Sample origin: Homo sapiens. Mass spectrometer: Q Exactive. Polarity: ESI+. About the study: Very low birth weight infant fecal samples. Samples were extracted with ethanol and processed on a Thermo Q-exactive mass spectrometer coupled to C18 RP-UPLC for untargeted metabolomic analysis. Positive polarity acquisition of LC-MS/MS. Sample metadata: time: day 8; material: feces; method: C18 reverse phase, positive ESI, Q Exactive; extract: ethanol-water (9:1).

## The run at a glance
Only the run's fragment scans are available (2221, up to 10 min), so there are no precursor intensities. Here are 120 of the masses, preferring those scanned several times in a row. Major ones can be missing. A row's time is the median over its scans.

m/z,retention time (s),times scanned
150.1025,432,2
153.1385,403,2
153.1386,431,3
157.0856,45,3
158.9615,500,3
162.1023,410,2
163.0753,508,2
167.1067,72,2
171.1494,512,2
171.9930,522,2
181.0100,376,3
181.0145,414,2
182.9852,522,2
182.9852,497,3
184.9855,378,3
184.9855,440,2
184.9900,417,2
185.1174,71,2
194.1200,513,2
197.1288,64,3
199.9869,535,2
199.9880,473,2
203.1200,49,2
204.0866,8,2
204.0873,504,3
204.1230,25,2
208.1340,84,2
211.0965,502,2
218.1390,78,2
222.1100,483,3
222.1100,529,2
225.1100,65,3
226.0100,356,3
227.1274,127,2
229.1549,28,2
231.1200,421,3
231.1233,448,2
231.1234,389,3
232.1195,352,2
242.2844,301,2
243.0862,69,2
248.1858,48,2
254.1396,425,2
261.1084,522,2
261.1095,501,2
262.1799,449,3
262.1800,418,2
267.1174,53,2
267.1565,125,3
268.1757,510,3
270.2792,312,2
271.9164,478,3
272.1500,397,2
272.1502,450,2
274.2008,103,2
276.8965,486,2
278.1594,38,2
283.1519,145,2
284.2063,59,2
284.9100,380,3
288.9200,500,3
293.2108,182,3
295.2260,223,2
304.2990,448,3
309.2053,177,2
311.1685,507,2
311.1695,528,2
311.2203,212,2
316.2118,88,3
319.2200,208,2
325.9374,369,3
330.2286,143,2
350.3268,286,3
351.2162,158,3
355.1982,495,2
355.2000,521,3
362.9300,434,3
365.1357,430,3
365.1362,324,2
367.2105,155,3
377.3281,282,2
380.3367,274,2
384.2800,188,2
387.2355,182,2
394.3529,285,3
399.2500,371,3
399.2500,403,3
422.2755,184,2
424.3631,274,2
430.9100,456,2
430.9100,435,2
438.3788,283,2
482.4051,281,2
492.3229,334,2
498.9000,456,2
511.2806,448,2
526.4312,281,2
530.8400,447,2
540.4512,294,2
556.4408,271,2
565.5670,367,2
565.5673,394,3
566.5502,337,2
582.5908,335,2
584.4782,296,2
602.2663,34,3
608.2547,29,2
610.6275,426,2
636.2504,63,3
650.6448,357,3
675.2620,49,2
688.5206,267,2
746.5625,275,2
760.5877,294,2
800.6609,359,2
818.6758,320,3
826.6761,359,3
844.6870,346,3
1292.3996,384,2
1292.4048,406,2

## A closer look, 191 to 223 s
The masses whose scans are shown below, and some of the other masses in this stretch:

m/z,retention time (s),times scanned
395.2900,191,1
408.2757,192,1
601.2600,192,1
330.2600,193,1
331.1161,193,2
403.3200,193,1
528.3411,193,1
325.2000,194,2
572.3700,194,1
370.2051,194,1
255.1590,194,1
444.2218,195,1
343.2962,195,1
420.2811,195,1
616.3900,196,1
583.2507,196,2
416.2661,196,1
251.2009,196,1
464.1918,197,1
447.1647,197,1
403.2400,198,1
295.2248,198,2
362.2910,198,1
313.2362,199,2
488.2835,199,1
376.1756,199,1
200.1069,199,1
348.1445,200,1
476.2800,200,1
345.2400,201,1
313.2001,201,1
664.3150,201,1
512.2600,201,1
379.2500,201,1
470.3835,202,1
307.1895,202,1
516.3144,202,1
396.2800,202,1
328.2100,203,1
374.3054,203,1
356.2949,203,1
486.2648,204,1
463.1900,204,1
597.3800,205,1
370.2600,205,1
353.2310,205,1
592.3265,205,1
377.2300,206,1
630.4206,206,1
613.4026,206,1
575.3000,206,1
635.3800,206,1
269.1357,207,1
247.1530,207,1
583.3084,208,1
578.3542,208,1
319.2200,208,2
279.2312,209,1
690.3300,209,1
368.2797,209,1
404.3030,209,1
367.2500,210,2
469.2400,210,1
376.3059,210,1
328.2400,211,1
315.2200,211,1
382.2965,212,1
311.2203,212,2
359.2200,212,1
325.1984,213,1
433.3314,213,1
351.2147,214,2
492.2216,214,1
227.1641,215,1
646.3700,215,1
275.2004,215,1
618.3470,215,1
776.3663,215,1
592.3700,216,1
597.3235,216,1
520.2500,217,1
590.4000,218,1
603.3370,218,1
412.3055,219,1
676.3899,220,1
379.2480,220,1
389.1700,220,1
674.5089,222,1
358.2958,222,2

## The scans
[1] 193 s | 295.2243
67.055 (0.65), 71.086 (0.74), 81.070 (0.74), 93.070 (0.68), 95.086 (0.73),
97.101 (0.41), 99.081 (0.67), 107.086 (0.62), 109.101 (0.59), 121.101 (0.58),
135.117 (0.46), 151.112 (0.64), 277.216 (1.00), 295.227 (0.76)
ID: Composition C18H31O3+; not identified further.
Fragment ions:
- m/z 67.055 C5H7+
- m/z 71.086 C5H11+
- m/z 81.070 C6H9+
- m/z 93.070 C7H9+
- m/z 95.086 C7H11+
- m/z 97.101 C7H13+
- m/z 99.081 C6H11O+
- m/z 107.086 C8H11+
- m/z 109.101 C8H13+
- m/z 121.101 C9H13+
- m/z 135.117 C10H15+
- m/z 151.112 C10H15O+
- m/z 277.216 C18H29O2+ (loss of H2O)
- m/z 295.227 C18H31O3+ precursor

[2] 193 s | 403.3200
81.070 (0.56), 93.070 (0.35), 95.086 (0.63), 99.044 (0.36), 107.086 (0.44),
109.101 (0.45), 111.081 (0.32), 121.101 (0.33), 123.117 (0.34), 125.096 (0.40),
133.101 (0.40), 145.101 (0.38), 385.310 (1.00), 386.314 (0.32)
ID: Composition C26H43O3+; not identified further. Class: Steroids and steroid derivatives.
Fragment ions:
- m/z 81.070 C6H9+
- m/z 93.070 C7H9+
- m/z 95.086 C7H11+
- m/z 99.044 C5H7O2+
- m/z 107.086 C8H11+
- m/z 109.101 C8H13+
- m/z 111.081 C7H11O+
- m/z 121.101 C9H13+
- m/z 123.117 C9H15+
- m/z 125.096 C8H13O+
- m/z 133.101 C10H13+
- m/z 145.101 C11H13+
- m/z 385.310 C26H41O2+ (loss of H2O)

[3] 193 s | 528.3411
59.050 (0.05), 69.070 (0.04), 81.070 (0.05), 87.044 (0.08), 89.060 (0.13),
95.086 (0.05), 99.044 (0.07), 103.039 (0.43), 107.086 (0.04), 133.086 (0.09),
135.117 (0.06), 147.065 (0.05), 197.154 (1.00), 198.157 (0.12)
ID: Ion C24H50NO11+, likely [M+NH4]+ of C24H46O11; structure open.
Fragment ions:
- m/z 59.050 C3H7O+
- m/z 81.070 C6H9+
- m/z 87.044 C4H7O2+
- m/z 89.060 C4H9O2+
- m/z 95.086 C7H11+
- m/z 99.044 C5H7O2+
- m/z 103.039 C4H7O3+
- m/z 107.086 C8H11+
- m/z 133.086 C6H13O3+
- m/z 135.117 C10H15+
- m/z 147.065 C6H11O4+
- m/z 197.154 C12H21O2+

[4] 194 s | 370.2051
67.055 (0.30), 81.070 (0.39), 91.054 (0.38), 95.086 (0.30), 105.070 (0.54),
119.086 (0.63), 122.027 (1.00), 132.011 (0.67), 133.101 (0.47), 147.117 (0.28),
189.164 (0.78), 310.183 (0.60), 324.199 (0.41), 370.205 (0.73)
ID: Ion C19H32NO4S+, likely [M+H]+ of C19H31NO4S; structure open.
Ranked candidates for C19H31NO4S [M+H]+:
- CCCCCCCC=CC=CC=CC(CC(=O)O)SCC(N)C(=O)O (in silico), p=14%
- something else, p=86%
Fragment ions:
- m/z 67.055 C5H7+
- m/z 81.070 C6H9+
- m/z 91.054 C7H7+
- m/z 95.086 C7H11+
- m/z 105.070 C8H9+
- m/z 119.086 C9H11+
- m/z 122.027 C3H8NO2S+
- m/z 132.011 C4H6NO2S+
- m/z 133.101 C10H13+
- m/z 147.117 C11H15+
- m/z 189.164 C14H21+
- m/z 310.183 C17H28NO2S+ (loss of C2H4O2)
- m/z 324.199 C18H30NO2S+ (loss of CH2O2)
- m/z 370.205 C19H32NO4S+ precursor

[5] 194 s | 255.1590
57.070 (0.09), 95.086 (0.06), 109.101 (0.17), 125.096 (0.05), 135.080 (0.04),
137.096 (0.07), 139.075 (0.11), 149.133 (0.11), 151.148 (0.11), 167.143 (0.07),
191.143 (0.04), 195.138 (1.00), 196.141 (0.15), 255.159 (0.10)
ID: Composition C14H23O4+; not identified further.
Fragment ions:
- m/z 57.070 C4H9+
- m/z 95.086 C7H11+
- m/z 109.101 C8H13+
- m/z 125.096 C8H13O+
- m/z 135.080 C9H11O+
- m/z 137.096 C9H13O+
- m/z 139.075 C8H11O2+
- m/z 149.133 C11H17+
- m/z 151.148 C11H19+
- m/z 167.143 C11H19O+ (loss of C3H4O3)
- m/z 191.143 C13H19O+ (loss of CH2O2 + H2O)
- m/z 195.138 C12H19O2+ (loss of C2H4O2)
- m/z 255.159 C14H23O4+ precursor

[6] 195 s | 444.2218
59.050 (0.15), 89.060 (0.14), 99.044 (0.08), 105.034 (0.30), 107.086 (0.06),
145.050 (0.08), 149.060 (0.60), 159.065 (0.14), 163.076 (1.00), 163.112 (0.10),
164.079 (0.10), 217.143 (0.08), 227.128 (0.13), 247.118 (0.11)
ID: Ion C21H34NO9+, likely [M+NH4]+ of C21H30O9; structure open. Class: Benzene and substituted derivatives.
Fragment ions:
- m/z 59.050 C3H7O+
- m/z 89.060 C4H9O2+
- m/z 99.044 C5H7O2+
- m/z 105.034 C7H5O+
- m/z 107.086 C8H11+
- m/z 145.050 C6H9O4+
- m/z 149.060 C9H9O2+
- m/z 159.065 C7H11O4+
- m/z 163.076 C10H11O2+
- m/z 163.112 C11H15O+
- m/z 217.143 C11H21O4+
- m/z 227.128 C12H19O4+
- m/z 247.118 C11H19O6+

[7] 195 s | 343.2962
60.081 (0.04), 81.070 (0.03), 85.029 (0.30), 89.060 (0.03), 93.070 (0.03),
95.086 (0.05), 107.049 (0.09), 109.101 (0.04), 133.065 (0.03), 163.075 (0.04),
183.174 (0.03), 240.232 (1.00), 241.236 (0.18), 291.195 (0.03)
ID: Lauramidopropyl betaine, CCCCCCCCCCCC(=O)NCCC[N+](C)(C)CC(=O)[O-] or a close isomer (C19H39N2O3, [M]+). Class: Carboxylic acids and derivatives.
Fragment ions:
- m/z 85.029 C4H5O2+
- m/z 95.086 C7H11+
- m/z 107.049 C7H7O+
- m/z 109.101 C8H13+
- m/z 240.232 C15H30NO+

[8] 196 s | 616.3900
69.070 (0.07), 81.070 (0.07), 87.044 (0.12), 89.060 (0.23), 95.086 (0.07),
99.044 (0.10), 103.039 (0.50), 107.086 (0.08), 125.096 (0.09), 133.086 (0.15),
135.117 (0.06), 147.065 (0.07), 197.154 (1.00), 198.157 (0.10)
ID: Ion C28H58NO13+, likely [M+NH4]+ of C28H54O13; structure open.
Fragment ions:
- m/z 69.070 C5H9+
- m/z 81.070 C6H9+
- m/z 87.044 C4H7O2+
- m/z 89.060 C4H9O2+
- m/z 95.086 C7H11+
- m/z 99.044 C5H7O2+
- m/z 103.039 C4H7O3+
- m/z 107.086 C8H11+
- m/z 125.096 C8H13O+
- m/z 133.086 C6H13O3+
- m/z 135.117 C10H15+
- m/z 147.065 C6H11O4+
- m/z 197.154 C12H21O2+

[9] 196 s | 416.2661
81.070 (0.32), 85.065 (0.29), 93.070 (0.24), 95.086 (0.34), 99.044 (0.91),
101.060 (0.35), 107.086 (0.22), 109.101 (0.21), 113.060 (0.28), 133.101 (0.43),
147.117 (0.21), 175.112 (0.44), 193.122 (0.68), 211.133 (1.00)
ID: Ion C21H38NO7+, likely [M+NH4]+ of C21H34O7; structure open.
Fragment ions:
- m/z 81.070 C6H9+
- m/z 85.065 C5H9O+
- m/z 93.070 C7H9+
- m/z 95.086 C7H11+
- m/z 99.044 C5H7O2+
- m/z 101.060 C5H9O2+
- m/z 107.086 C8H11+
- m/z 109.101 C8H13+
- m/z 113.060 C6H9O2+
- m/z 133.101 C10H13+
- m/z 147.117 C11H15+
- m/z 175.112 C12H15O+
- m/z 193.122 C12H17O2+
- m/z 211.133 C12H19O3+

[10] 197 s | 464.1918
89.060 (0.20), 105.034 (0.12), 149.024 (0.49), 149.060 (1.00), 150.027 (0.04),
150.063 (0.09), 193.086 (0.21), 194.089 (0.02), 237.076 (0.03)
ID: Ion C23H30NO9+, likely [M+NH4]+ of C23H26O9; structure open. Class: Benzene and substituted derivatives.
Ranked candidates for C23H26O9 [M+NH4]+:
- O=C(OCCOCCOC(=O)c1ccccc1C(=O)OCCOCCO)c1ccccc1 (in silico), p=23%
- something else, p=77%
Fragment ions:
- m/z 89.060 C4H9O2+
- m/z 105.034 C7H5O+
- m/z 149.024 C8H5O3+
- m/z 149.060 C9H9O2+
- m/z 193.086 C11H13O3+

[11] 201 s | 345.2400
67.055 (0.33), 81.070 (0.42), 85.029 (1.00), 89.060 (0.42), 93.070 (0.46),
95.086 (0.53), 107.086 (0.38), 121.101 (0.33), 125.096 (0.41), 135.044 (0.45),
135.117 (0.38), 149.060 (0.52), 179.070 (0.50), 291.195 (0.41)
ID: Tentative composition C20H34NaO3+.
Fragment ions:
- m/z 67.055 C5H7+
- m/z 81.070 C6H9+
- m/z 85.029 C4H5O2+
- m/z 93.070 C7H9+
- m/z 95.086 C7H11+
- m/z 107.086 C8H11+
- m/z 121.101 C9H13+
- m/z 125.096 C8H13O+
- m/z 135.044 C8H7O2+
- m/z 135.117 C10H15+
- m/z 149.060 C9H9O2+

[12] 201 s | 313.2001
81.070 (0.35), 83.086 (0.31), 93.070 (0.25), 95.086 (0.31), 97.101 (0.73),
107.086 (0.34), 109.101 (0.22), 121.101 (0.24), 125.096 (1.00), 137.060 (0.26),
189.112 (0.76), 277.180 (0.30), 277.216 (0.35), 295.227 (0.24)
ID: Tentative composition C17H29O5+.
Fragment ions:
- m/z 81.070 C6H9+
- m/z 83.086 C6H11+
- m/z 93.070 C7H9+
- m/z 95.086 C7H11+
- m/z 97.101 C7H13+
- m/z 107.086 C8H11+
- m/z 109.101 C8H13+
- m/z 121.101 C9H13+
- m/z 125.096 C8H13O+
- m/z 137.060 C8H9O2+
- m/z 189.112 C9H17O4+
- m/z 277.180 C17H25O3+ (loss of 2 H2O)

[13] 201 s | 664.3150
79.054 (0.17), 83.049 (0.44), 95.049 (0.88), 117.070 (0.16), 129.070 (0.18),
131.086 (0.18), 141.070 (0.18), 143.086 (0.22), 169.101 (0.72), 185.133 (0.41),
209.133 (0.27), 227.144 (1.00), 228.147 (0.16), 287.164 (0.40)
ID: Ion C30H50NO15+, likely [M+NH4]+ of C30H46O15; structure open. This scan alone may not settle the call.
Fragment ions:
- m/z 79.054 C6H7+
- m/z 83.049 C5H7O+
- m/z 95.049 C6H7O+
- m/z 117.070 C9H9+
- m/z 129.070 C10H9+
- m/z 131.086 C10H11+
- m/z 141.070 C11H9+
- m/z 143.086 C11H11+
- m/z 169.101 C13H13+
- m/z 185.133 C14H17+
- m/z 209.133 C16H17+
- m/z 227.144 C16H19O+
- m/z 287.164 C18H23O3+

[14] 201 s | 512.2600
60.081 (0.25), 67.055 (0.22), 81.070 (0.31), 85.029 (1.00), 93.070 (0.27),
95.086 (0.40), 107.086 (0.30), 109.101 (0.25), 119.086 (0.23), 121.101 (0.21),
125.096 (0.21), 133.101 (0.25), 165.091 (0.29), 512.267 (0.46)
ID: Fragments with one fitting formula: 133.101 C10H13+, 121.101 C9H13+, 119.086 C9H11+, 109.101 C8H13+, 107.086 C8H11+, 95.086 C7H11+, 93.070 C7H9+, 85.029 C4H5O2+, 81.070 C6H9+, 67.055 C5H7+, 60.081 C3H10N+. Commonly read as 85.029 (the acylcarnitine marker), though other structures fit.

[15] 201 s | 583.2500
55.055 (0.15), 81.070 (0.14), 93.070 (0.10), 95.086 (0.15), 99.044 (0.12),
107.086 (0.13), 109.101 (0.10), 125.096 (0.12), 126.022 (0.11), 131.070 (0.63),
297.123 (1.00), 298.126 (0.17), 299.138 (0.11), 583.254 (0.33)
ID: Fragments with one fitting formula: 109.101 C8H13+, 107.086 C8H11+, 95.086 C7H11+, 93.070 C7H9+, 81.070 C6H9+, 55.055 C4H7+.

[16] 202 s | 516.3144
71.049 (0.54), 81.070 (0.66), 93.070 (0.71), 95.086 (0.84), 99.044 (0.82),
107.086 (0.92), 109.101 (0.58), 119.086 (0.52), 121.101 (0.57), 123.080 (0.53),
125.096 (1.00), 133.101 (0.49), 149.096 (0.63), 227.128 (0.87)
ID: Tentative composition C26H46NO9+.
Ranked candidates for C26H42O9 [M+NH4]+:
- Pseudomonic acid D, CC(=CC(=O)OCCCCC=CCCC(=O)O)CC1OCC(CC2OC2C(C)C(C)O)C(O)C1O, p=43%
- something else, p=57%
Fragment ions:
- m/z 71.049 C4H7O+
- m/z 81.070 C6H9+
- m/z 93.070 C7H9+
- m/z 95.086 C7H11+
- m/z 99.044 C5H7O2+
- m/z 107.086 C8H11+
- m/z 109.101 C8H13+
- m/z 119.086 C9H11+
- m/z 121.101 C9H13+
- m/z 123.080 C8H11O+
- m/z 125.096 C8H13O+
- m/z 133.101 C10H13+
- m/z 149.096 C10H13O+
- m/z 227.128 C12H19O4+

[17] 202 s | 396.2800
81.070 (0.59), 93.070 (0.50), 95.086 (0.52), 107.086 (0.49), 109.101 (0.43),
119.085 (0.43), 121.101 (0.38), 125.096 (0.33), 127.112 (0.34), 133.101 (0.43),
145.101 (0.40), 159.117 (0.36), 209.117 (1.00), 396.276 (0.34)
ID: Fragments with one fitting formula: 159.117 C12H15+, 145.101 C11H13+, 133.101 C10H13+, 121.101 C9H13+, 119.085 C9H11+, 109.101 C8H13+, 107.086 C8H11+, 95.086 C7H11+, 93.070 C7H9+, 81.070 C6H9+.

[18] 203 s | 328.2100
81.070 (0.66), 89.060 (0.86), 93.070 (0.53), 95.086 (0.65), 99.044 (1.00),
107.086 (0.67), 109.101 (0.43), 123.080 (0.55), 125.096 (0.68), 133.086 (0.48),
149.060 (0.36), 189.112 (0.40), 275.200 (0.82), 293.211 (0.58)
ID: Ion C17H30NO5+, likely [M+NH4]+ of C17H26O5; structure open.
Fragment ions:
- m/z 81.070 C6H9+
- m/z 93.070 C7H9+
- m/z 95.086 C7H11+
- m/z 99.044 C5H7O2+
- m/z 107.086 C8H11+
- m/z 109.101 C8H13+
- m/z 123.080 C8H11O+
- m/z 125.096 C8H13O+
- m/z 149.060 C9H9O2+
- m/z 189.112 C9H17O4+

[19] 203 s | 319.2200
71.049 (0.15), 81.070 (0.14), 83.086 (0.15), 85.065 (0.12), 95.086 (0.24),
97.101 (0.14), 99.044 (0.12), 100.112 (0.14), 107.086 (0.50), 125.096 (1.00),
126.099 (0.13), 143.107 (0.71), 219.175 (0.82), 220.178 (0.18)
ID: Fragments with one fitting formula: 107.086 C8H11+, 100.112 C6H14N+, 97.101 C7H13+, 95.086 C7H11+, 83.086 C6H11+, 81.070 C6H9+.

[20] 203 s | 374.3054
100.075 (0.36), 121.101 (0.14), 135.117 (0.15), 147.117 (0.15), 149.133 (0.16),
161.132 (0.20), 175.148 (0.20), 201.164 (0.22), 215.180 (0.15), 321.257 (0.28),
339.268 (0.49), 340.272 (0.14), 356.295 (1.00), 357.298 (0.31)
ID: Composition C24H40NO2+; not identified further. Class: Steroids and steroid derivatives.
Fragment ions:
- m/z 121.101 C9H13+
- m/z 135.117 C10H15+
- m/z 147.117 C11H15+
- m/z 149.133 C11H17+
- m/z 161.132 C12H17+
- m/z 175.148 C13H19+
- m/z 201.164 C15H21+
- m/z 215.180 C16H23+
- m/z 321.257 C24H33+ (loss of 2 H2O + NH3)
- m/z 339.268 C24H35O+ (loss of H2O + NH3)
- m/z 356.295 C24H38NO+ (loss of H2O)

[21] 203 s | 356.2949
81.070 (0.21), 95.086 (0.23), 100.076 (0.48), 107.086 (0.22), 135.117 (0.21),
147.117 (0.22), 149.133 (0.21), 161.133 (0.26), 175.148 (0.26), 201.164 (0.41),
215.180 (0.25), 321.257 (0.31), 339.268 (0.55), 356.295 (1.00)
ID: Composition C24H38NO+; not identified further. Class: Steroids and steroid derivatives.
Fragment ions:
- m/z 81.070 C6H9+
- m/z 95.086 C7H11+
- m/z 100.076 C5H10NO+
- m/z 107.086 C8H11+
- m/z 135.117 C10H15+
- m/z 147.117 C11H15+
- m/z 149.133 C11H17+
- m/z 161.133 C12H17+
- m/z 175.148 C13H19+
- m/z 201.164 C15H21+
- m/z 215.180 C16H23+
- m/z 321.257 C24H33+ (loss of H2O + NH3)
- m/z 339.268 C24H35O+ (loss of NH3)
- m/z 356.295 C24H38NO+ precursor

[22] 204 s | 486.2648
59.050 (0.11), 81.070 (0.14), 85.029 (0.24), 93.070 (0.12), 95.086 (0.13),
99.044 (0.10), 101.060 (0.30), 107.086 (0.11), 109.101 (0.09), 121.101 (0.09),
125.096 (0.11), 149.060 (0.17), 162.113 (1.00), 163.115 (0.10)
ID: Fragments with one fitting formula: 121.101 C9H13+, 109.101 C8H13+, 107.086 C8H11+, 95.086 C7H11+, 93.070 C7H9+, 85.029 C4H5O2+, 81.070 C6H9+, 59.050 C3H7O+. Formula candidates: C31H36NO4+ 0.27.

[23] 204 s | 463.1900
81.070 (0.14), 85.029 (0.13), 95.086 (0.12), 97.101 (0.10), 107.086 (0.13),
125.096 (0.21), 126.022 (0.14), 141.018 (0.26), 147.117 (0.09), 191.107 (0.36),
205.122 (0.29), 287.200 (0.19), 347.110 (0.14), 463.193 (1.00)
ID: Fragments with one fitting formula: 147.117 C11H15+, 107.086 C8H11+, 97.101 C7H13+, 95.086 C7H11+, 85.029 C4H5O2+, 81.070 C6H9+. Formula candidates: C23H31N2O6S+ 0.12.

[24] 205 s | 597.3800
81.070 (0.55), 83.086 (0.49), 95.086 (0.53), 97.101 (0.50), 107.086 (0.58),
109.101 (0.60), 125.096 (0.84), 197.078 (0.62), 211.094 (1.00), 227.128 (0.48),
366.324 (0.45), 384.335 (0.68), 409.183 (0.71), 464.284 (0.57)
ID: Fragments with one fitting formula: 109.101 C8H13+, 107.086 C8H11+, 97.101 C7H13+, 95.086 C7H11+, 83.086 C6H11+, 81.070 C6H9+.

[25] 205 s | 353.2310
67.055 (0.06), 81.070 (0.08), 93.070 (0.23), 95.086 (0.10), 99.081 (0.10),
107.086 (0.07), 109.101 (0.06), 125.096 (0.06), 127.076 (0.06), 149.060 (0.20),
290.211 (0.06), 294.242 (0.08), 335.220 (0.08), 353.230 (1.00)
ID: Tentative composition C18H34NaO5+.
Fragment ions:
- m/z 67.055 C5H7+
- m/z 81.070 C6H9+
- m/z 93.070 C7H9+
- m/z 95.086 C7H11+
- m/z 99.081 C6H11O+
- m/z 107.086 C8H11+
- m/z 109.101 C8H13+
- m/z 125.096 C8H13O+
- m/z 127.076 C7H11O2+
- m/z 149.060 C9H9O2+
- m/z 335.220 C18H32NaO4+ (loss of H2O)
- m/z 353.230 C18H34NaO5+ precursor

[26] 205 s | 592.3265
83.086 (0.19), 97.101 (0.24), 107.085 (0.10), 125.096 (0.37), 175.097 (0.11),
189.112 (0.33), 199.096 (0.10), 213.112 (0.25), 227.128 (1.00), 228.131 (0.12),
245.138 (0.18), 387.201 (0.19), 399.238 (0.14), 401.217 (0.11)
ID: Fragments with one fitting formula: 107.085 C8H11+, 97.101 C7H13+, 83.086 C6H11+. Formula candidates: C28H51NO10P+ 0.11.

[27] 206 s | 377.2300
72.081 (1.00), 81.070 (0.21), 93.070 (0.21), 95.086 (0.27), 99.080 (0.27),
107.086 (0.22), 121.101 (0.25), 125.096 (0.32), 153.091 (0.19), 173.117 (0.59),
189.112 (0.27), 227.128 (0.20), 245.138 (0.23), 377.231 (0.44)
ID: Ion C20H34NaO5+, likely [M+Na]+ of C20H34O5; structure open. This scan alone may not settle the call.
Fragment ions:
- m/z 81.070 C6H9+
- m/z 93.070 C7H9+
- m/z 95.086 C7H11+
- m/z 99.080 C6H11O+
- m/z 107.086 C8H11+
- m/z 121.101 C9H13+
- m/z 125.096 C8H13O+
- m/z 153.091 C9H13O2+
- m/z 173.117 C9H17O3+
- m/z 189.112 C9H17O4+
- m/z 227.128 C12H19O4+
- m/z 245.138 C12H21O5+
- m/z 377.231 C20H34NaO5+ precursor

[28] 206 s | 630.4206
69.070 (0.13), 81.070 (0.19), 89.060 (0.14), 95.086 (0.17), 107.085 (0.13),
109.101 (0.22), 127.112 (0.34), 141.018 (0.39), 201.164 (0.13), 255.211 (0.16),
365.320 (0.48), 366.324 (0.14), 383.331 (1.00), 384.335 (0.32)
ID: Ion C33H60NO10+, likely [M+NH4]+ of C33H56O10; structure open. Class: Steroids and steroid derivatives.
Fragment ions:
- m/z 69.070 C5H9+
- m/z 81.070 C6H9+
- m/z 89.060 C4H9O2+
- m/z 95.086 C7H11+
- m/z 107.085 C8H11+
- m/z 109.101 C8H13+
- m/z 127.112 C8H15O+
- m/z 141.018 C6H5O4+
- m/z 201.164 C15H21+
- m/z 255.211 C19H27+

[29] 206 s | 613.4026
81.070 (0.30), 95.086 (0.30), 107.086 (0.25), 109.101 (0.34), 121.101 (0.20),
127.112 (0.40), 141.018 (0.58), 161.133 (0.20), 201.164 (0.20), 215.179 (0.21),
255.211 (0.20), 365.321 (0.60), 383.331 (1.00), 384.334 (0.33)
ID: Fragments with one fitting formula: 161.133 C12H17+, 121.101 C9H13+, 109.101 C8H13+, 107.086 C8H11+, 95.086 C7H11+, 81.070 C6H9+.

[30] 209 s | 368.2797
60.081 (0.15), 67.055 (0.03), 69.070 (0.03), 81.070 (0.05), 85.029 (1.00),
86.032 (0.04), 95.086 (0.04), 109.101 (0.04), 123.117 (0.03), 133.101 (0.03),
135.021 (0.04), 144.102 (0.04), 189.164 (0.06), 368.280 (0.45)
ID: [M+H]+ of CAR 14:2, C21H37NO4 (rule-based lipid annotation). The chain is known only by its carbons and double bonds.
Fragment ions:
- m/z 60.081 C3H10N+
- m/z 81.070 C6H9+
- m/z 85.029 C4H5O2+
- m/z 189.164 C14H21+
- m/z 368.280 C21H38NO4+ precursor

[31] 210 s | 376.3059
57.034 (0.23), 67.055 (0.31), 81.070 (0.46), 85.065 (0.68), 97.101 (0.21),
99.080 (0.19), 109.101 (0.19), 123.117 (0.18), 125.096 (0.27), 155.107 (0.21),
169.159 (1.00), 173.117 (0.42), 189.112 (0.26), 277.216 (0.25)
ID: Ion C20H42NO5+, likely [M+NH4]+ of C20H38O5; structure open. Class: Fatty Acyls.
Fragment ions:
- m/z 57.034 C3H5O+
- m/z 67.055 C5H7+
- m/z 81.070 C6H9+
- m/z 85.065 C5H9O+
- m/z 97.101 C7H13+
- m/z 99.080 C6H11O+
- m/z 109.101 C8H13+
- m/z 123.117 C9H15+
- m/z 125.096 C8H13O+
- m/z 155.107 C9H15O2+
- m/z 169.159 C11H21O+
- m/z 173.117 C9H17O3+
- m/z 189.112 C9H17O4+
- m/z 277.216 C18H29O2+

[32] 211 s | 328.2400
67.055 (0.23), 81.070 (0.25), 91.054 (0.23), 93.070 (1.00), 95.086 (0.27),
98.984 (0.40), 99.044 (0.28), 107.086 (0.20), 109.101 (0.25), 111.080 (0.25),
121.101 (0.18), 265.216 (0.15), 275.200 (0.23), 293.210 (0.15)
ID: Fragments with one fitting formula: 121.101 C9H13+, 109.101 C8H13+, 107.086 C8H11+, 95.086 C7H11+, 93.070 C7H9+, 91.054 C7H7+, 81.070 C6H9+, 67.055 C5H7+. Commonly read as 91.054 (benzyl or tropylium), though other structures fit.

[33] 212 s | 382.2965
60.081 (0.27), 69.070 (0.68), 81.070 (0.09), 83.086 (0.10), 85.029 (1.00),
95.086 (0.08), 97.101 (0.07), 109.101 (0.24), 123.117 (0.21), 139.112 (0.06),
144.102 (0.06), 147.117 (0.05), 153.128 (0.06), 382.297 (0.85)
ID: Composition C22H40NO4+; not identified further.
Fragment ions:
- m/z 60.081 C3H10N+
- m/z 69.070 C5H9+
- m/z 81.070 C6H9+
- m/z 83.086 C6H11+
- m/z 85.029 C4H5O2+
- m/z 95.086 C7H11+
- m/z 97.101 C7H13+
- m/z 109.101 C8H13+
- m/z 123.117 C9H15+
- m/z 139.112 C9H15O+
- m/z 144.102 C7H14NO2+
- m/z 147.117 C11H15+
- m/z 153.128 C10H17O+
- m/z 382.297 C22H40NO4+ precursor

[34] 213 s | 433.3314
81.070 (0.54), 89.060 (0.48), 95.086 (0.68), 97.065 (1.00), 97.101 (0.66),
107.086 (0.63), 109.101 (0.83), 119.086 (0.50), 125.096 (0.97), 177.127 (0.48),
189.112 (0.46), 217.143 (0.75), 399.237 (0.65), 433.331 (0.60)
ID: Tentative composition C27H45O4+.
Ranked candidates for C27H44O4 [M+H]+:
- Calcitetrol, C=C1C(=CC=C2CCCC3(C)C2CCC3C(C)CCC(O)C(C)(C)O)CC(O)CC1O, p=8%
- 3beta,4beta-dihydroxycholest-5-en-26-oate, CC(CCCC(C)C1CCC2C3CC=C4C(O)C(O)CCC4(C)C3CCC12C)C(=O)O, p=4%
- something else, p=88%
Fragment ions:
- m/z 81.070 C6H9+
- m/z 95.086 C7H11+
- m/z 97.065 C6H9O+
- m/z 97.101 C7H13+
- m/z 107.086 C8H11+
- m/z 109.101 C8H13+
- m/z 119.086 C9H11+
- m/z 125.096 C8H13O+
- m/z 177.127 C12H17O+
- m/z 189.112 C9H17O4+
- m/z 217.143 C11H21O4+
- m/z 433.331 C27H45O4+ precursor

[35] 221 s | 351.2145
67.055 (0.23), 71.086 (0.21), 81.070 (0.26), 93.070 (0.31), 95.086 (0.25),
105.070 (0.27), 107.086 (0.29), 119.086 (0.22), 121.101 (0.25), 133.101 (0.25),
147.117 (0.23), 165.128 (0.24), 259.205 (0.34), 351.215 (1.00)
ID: Tentative composition C20H31O5+. This scan alone may not settle the call.
Fragment ions:
- m/z 67.055 C5H7+
- m/z 71.086 C5H11+
- m/z 81.070 C6H9+
- m/z 93.070 C7H9+
- m/z 95.086 C7H11+
- m/z 105.070 C8H9+
- m/z 107.086 C8H11+
- m/z 119.086 C9H11+
- m/z 121.101 C9H13+
- m/z 133.101 C10H13+
- m/z 147.117 C11H15+
- m/z 165.128 C11H17O+
- m/z 259.205 C18H27O+ (loss of C2H4O4)
- m/z 351.215 C20H31O5+ precursor

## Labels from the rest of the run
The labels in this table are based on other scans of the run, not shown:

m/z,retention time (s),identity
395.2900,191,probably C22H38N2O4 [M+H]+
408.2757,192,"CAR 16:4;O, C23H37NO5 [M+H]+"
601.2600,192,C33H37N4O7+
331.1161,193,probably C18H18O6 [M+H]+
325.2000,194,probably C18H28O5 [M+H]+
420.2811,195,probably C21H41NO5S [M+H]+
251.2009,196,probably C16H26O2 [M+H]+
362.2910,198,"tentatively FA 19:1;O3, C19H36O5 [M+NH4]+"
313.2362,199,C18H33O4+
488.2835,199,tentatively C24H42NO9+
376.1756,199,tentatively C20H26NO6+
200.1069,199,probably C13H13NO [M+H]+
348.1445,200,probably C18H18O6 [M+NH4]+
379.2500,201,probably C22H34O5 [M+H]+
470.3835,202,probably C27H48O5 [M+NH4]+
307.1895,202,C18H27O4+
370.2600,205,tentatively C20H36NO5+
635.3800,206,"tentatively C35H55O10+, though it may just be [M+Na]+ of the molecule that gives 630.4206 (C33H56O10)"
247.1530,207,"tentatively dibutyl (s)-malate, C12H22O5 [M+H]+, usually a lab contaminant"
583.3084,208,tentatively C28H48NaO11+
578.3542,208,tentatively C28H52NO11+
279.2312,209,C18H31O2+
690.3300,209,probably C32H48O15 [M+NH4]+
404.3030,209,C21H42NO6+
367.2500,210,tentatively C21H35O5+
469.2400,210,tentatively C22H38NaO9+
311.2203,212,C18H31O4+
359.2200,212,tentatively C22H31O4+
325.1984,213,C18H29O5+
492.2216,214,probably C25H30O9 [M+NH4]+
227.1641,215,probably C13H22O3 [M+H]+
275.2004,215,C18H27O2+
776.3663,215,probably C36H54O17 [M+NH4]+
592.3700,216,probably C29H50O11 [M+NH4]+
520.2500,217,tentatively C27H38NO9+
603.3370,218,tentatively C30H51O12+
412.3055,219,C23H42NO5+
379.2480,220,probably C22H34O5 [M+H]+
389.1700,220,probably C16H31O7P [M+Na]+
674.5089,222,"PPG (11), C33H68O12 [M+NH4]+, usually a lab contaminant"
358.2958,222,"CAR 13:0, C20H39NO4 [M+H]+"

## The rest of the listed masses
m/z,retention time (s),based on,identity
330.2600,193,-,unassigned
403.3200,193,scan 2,C26H43O3+
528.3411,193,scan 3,probably C24H46O11 [M+NH4]+
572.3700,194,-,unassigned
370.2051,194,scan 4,probably C19H31NO4S [M+H]+
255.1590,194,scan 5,C14H23O4+
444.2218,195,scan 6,probably C21H30O9 [M+NH4]+
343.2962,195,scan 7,"Lauramidopropyl betaine or an isomer, C19H39N2O3 [M]+, usually a lab contaminant"
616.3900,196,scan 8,probably C28H54O13 [M+NH4]+
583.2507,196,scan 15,unassigned
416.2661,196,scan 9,probably C21H34O7 [M+NH4]+
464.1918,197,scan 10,probably C23H26O9 [M+NH4]+
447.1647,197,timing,probably [M+H]+ of the molecule that gives 464.1918 (C23H26O9)
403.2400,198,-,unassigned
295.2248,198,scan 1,C18H31O3+
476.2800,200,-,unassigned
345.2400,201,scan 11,tentatively C20H34NaO3+
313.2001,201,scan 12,tentatively C17H29O5+
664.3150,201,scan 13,probably C30H46O15 [M+NH4]+
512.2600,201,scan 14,unassigned
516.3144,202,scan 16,tentatively C26H46NO9+
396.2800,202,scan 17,unassigned
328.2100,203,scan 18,probably C17H26O5 [M+NH4]+
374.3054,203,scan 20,C24H40NO2+
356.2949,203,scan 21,C24H38NO+
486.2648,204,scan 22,unassigned
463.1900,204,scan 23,unassigned
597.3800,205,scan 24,unassigned
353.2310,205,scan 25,tentatively C18H34NaO5+
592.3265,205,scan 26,unassigned
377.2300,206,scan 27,probably C20H34O5 [M+Na]+
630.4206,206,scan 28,probably C33H56O10 [M+NH4]+
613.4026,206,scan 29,unassigned
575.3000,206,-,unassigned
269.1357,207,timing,"probably [M+Na]+ of the molecule that gives 247.1530 (tentatively dibutyl (s)-malate), usually a lab contaminant"
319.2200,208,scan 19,unassigned
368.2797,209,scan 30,"CAR 14:2, C21H37NO4 [M+H]+"
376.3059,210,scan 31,probably C20H38O5 [M+NH4]+
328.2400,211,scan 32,unassigned
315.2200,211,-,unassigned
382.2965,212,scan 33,C22H40NO4+
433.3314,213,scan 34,tentatively C27H45O4+
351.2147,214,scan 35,tentatively C20H31O5+
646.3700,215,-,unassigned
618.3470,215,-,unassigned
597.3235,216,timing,probably [M+Na]+ of the molecule that gives 592.3700 (C29H50O11)
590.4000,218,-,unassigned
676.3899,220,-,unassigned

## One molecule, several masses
- At 197 s, 2 masses probably come from one molecule, C23H26O9: 464.1918 [M+NH4]+ and 447.1647 [M+H]+.
- At 207 s, 2 masses probably come from one molecule, tentatively dibutyl (s)-malate (C12H22O5), usually a lab contaminant: 247.1530 [M+H]+ and 269.1357 [M+Na]+.
- At 216 s, 2 masses probably come from one molecule, C29H50O11: 592.3700 [M+NH4]+ and 597.3235 [M+Na]+.